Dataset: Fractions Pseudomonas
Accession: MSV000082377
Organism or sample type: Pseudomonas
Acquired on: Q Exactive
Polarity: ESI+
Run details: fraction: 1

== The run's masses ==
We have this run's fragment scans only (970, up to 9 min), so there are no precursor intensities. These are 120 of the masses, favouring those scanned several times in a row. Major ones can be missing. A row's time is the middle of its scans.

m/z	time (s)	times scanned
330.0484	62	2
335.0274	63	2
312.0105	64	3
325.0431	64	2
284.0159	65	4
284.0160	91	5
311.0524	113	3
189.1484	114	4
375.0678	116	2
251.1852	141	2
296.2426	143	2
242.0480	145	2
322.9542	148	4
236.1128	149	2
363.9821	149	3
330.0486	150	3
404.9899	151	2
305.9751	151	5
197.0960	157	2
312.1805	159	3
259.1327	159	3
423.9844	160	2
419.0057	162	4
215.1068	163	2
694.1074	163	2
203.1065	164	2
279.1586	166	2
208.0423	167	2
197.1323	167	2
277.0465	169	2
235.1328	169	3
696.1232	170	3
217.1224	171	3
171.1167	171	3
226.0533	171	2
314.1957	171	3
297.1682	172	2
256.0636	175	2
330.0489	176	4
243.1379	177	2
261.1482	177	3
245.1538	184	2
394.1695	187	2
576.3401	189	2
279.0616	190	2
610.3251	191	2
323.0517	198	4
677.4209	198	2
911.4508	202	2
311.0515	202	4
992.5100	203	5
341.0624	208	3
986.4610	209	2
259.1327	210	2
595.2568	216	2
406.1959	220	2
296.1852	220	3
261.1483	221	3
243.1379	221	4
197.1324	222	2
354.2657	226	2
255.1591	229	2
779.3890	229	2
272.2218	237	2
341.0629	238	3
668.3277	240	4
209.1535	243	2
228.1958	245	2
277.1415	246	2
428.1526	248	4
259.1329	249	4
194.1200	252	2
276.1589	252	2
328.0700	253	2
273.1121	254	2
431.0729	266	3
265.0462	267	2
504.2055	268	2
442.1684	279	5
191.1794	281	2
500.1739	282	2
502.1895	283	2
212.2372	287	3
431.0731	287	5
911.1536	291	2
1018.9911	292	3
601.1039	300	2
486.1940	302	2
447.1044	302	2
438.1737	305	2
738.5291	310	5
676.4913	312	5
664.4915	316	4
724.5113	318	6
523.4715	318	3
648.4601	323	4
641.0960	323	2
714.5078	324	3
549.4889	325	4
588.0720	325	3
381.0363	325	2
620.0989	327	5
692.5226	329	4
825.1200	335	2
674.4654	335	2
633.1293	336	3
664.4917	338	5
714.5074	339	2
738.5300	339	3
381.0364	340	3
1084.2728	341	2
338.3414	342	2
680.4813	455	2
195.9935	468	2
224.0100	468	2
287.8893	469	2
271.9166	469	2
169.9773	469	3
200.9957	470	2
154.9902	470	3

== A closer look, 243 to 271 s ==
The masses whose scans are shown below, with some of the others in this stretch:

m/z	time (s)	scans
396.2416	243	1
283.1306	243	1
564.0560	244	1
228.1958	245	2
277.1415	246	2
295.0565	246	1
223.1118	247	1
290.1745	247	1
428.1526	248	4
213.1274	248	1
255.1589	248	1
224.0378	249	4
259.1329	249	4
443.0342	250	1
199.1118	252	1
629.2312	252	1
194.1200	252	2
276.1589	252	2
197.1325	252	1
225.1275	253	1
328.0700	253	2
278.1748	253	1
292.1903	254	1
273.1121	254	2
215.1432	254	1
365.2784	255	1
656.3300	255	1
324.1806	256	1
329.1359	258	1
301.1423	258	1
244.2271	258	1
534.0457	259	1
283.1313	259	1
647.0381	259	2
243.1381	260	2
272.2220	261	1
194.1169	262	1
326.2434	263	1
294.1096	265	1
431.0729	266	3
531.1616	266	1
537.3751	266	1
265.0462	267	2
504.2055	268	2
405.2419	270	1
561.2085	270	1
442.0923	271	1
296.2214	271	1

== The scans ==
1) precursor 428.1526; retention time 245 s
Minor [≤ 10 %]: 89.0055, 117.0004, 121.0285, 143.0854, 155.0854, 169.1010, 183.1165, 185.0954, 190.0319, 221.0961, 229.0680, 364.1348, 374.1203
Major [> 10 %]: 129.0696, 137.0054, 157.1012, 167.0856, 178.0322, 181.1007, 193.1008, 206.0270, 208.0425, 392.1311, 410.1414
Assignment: Fragment formulas: 410.1414 C23H24NO4S+, 392.1311 C23H22NO3S+, 208.0425 C10H10NO2S+, 193.1008 C15H13+, 137.0054 C7H5OS+, 129.0696 C10H9+. Composition C23H26NO5S+; not identified further. (p = 0.98)

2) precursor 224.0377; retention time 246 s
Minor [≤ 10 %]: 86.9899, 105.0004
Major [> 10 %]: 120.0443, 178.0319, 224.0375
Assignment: Neutral losses: CH2O2 to 178.0319. Fragment formulas: 178.0319 C9H8NOS+, 120.0443 C7H6NO+, 86.9899 C3H3OS+. Tentatively Dihydroaeruginoic acid, O=C(O)C1CSC(c2ccccc2O)=N1 (C10H9NO3S, [M+H]+). (p = 0.55). Likely class: Carboxylic acids and derivatives.
Ranked candidates for C10H9NO3S [M+H]+: Dihydroaeruginoic acid, O=C(O)C1CSC(c2ccccc2O)=N1: 0.55 | other: 0.45

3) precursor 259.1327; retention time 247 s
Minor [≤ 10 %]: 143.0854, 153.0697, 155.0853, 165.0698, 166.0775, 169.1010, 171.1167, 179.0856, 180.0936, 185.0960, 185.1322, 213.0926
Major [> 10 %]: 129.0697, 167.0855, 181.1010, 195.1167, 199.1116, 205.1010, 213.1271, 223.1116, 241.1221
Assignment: Assigned ions: 241.1221 C16H17O2+, 195.1167 C15H15+. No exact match. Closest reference: 4-hydroxy-6-(hydroxymethyl)-10-methyl-3-methylidene-3a,4,5,8,9,11a-hexahydrocyclodeca[b]furan-2-one, C=C1C(=O)OC2C=C(C)CCC=C(CO)CC(O)C12 ([M+H-H2O]+ 247.1329), shifted by +12.0000 (+C). 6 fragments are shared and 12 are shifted. Ion formula C16H19O3+. Treat the relationship as a lead only.

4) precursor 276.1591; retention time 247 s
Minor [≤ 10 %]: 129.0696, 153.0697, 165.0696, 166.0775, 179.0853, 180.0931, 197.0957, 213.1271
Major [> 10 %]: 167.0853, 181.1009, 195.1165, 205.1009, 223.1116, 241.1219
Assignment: Likely formula C16H18O3 ([M+NH4]+, ion C16H22NO3+). (p = 0.94)

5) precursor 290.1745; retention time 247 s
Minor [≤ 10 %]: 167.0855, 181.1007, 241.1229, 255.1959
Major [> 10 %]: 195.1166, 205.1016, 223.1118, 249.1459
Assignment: Tentative composition C17H24NO3+. A better scan would help confirm this. Much of the strong signal is not assigned to this ion.

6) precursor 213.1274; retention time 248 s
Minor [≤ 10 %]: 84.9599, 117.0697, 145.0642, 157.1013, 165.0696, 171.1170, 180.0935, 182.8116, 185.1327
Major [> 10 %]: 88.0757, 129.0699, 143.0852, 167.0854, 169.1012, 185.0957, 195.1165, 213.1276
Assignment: Peaks explained: 195.1165 C15H15+, 129.0699 C10H9+. Composition C15H17O+; not identified further. (p = 1.00)

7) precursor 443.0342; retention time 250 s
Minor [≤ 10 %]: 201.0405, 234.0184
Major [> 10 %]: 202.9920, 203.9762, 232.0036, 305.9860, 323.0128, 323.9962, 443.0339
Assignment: Tentative formulas, best first: C17H17Cl2N4O4S+ 0.10. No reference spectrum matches.

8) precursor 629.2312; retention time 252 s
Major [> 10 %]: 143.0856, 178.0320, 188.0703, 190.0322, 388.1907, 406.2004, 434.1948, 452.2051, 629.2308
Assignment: By mass alone: 143.0856 C11H11+. Tentative formulas, best first: C29H38N2NaO12+ 0.14. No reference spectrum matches.

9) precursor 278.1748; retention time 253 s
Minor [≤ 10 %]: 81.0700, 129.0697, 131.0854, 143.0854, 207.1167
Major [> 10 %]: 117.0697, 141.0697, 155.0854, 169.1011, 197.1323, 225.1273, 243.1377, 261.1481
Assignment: Likely formula C16H20O3 ([M+NH4]+, ion C16H24NO3+). (p = 0.98)

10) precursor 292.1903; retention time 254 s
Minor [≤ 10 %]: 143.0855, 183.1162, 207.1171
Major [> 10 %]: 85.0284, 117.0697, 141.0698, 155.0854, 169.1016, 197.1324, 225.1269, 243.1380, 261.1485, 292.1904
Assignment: Assigned ions: 261.1485 C16H21O3+, 197.1324 C15H17+. Composition C17H26NO3+; not identified further. (p = 0.98)

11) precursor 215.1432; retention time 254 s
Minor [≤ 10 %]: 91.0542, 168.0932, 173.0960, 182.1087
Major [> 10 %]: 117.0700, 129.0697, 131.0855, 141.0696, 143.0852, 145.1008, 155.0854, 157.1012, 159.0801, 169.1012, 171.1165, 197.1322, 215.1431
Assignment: Composition C15H19O+; not identified further. (p = 1.00)

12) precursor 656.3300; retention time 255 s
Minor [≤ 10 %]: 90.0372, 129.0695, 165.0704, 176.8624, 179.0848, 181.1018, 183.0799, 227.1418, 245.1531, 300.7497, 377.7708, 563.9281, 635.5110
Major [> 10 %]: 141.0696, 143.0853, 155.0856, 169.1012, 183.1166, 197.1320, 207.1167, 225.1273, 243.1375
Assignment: By mass alone: 169.1012 C13H13+, 155.0856 C12H11+, 143.0853 C11H11+, 141.0696 C11H9+, 129.0695 C10H9+. Tentative formulas, best first: C32H50NO13+ 0.11. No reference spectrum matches.

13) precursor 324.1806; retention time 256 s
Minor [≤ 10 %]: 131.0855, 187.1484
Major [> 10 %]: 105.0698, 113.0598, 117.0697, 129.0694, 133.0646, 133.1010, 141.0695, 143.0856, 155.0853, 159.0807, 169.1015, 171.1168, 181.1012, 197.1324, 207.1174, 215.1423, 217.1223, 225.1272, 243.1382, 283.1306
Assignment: Assigned product ions: 217.1223 C14H17O2+, 197.1324 C15H17+, 181.1012 C14H13+, 133.1010 C10H13+. Composition C17H26NO5+; not identified further. (p = 0.92)

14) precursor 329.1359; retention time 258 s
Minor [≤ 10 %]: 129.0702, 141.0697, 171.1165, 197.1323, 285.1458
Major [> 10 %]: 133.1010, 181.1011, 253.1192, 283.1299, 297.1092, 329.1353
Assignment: Neutral losses: CH4O to 297.1092, CH2O2 to 283.1299. Tentative composition C17H22NaO5+. Another ion of the same compound would help confirm this. (p = 0.88)

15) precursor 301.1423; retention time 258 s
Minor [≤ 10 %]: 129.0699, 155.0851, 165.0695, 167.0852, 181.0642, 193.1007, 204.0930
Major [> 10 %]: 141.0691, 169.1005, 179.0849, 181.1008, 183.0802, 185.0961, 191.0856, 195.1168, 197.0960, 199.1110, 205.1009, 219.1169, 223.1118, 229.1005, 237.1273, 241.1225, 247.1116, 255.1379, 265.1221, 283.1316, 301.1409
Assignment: Neutral losses: H2O to 283.1316, 2 H2O to 265.1221, 3 H2O to 247.1116, C5H8O4 to 169.1005. Tentative composition C18H21O4+. (p = 0.82)

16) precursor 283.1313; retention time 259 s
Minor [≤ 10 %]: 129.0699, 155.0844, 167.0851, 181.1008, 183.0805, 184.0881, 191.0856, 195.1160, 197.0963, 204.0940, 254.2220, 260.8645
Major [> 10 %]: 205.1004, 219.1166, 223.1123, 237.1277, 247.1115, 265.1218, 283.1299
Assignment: Neutral losses: H2O to 265.1218. Tentative composition C16H20NaO3+. Another ion of the same compound would help confirm this.

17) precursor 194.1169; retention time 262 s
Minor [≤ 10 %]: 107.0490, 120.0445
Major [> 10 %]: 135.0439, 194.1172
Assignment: Neutral losses: C3H9N to 135.0439. Tentative composition C11H16NO2+. (p = 0.80)

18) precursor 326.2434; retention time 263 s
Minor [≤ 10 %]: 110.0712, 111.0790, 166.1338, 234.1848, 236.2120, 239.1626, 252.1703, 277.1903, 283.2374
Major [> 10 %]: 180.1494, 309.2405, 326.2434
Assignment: Likely formula C17H31N3O3 ([M+H]+, ion C17H32N3O3+). (p = 0.75)

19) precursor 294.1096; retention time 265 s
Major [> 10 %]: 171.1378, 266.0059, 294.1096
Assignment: By mass alone: 171.1378 C10H19O2+. Tentative formulas, best first: C11H21NO6P+ 0.35. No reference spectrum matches.

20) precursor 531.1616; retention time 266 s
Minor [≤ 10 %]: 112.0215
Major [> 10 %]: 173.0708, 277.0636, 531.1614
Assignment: Tentative formulas, best first: C26H31N2O6S2+ 0.40. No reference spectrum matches.

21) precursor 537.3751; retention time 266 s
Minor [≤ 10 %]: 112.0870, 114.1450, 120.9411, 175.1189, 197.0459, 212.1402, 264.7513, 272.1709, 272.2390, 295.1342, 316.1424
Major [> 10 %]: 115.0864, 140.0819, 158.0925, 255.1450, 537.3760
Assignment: By mass alone: 158.0925 C6H12N3O2+, 140.0819 C6H10N3O+, 115.0864 C5H11N2O+, 112.0870 C5H10N3+. No formula scored well. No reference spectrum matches.

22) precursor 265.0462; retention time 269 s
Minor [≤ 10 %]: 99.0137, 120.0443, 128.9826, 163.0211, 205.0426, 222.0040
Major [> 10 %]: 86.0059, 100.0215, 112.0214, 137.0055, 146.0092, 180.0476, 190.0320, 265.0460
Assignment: Likely formula C12H12N2OS2 ([M+H]+, ion C12H13N2OS2+). (p = 0.98). Likely class: Phenols.
Ranked candidates for C12H12N2OS2 [M+H]+: Oc1ccccc1C1=NC(C2N=CCS2)CS1 (in silico): 0.15 | other: 0.85

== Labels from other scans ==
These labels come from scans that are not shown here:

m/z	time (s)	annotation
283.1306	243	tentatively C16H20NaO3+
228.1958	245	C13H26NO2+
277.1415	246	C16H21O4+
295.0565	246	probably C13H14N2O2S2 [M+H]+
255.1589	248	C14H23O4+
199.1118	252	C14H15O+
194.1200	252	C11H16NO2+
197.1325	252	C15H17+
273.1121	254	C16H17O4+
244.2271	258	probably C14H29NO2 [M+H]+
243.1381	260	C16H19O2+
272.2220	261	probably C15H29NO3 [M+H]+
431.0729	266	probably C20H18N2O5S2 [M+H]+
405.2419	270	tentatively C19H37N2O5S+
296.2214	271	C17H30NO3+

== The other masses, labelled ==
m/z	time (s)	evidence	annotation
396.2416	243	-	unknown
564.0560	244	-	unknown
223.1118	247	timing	probably [M+H-2H2O]+ of the molecule that gives 276.1589 (C16H18O3)
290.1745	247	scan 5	tentatively C17H24NO3+ (the spectrum may be mixed)
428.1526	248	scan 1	C23H26NO5S+
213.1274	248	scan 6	C15H17O+
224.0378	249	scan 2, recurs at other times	tentatively Dihydroaeruginoic acid, C10H9NO3S [M+H]+ (perhaps background, or a peak's tail)
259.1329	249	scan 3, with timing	probably [M+H]+ of the molecule that gives 276.1589 (C16H18O3)
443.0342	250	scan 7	unknown
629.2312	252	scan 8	unknown
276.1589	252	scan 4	probably C16H18O3 [M+NH4]+
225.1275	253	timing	probably [M+H-2H2O]+ of the molecule that gives 278.1748 (C16H20O3)
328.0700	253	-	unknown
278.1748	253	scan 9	probably C16H20O3 [M+NH4]+
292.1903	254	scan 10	C17H26NO3+
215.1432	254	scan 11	C15H19O+
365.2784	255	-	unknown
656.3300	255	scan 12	unknown
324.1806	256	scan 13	C17H26NO5+
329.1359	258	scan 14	tentatively C17H22NaO5+
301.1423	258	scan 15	tentatively C18H21O4+
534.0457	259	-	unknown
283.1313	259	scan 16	tentatively C16H20NaO3+
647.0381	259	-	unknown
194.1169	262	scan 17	tentatively C11H16NO2+
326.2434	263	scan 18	probably C17H31N3O3 [M+H]+
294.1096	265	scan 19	unknown
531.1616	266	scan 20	unknown
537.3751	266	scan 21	unknown
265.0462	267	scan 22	probably C12H12N2OS2 [M+H]+
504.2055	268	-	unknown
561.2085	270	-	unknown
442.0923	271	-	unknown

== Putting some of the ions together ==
- At 252 s, 3 masses probably come from one molecule, C16H18O3: 276.1589 [M+NH4]+, 259.1329 [M+H]+ and 223.1118 [M+H-2H2O]+.
- At 253 s, 2 masses probably come from one molecule, C16H20O3: 278.1748 [M+NH4]+ and 225.1275 [M+H-2H2O]+.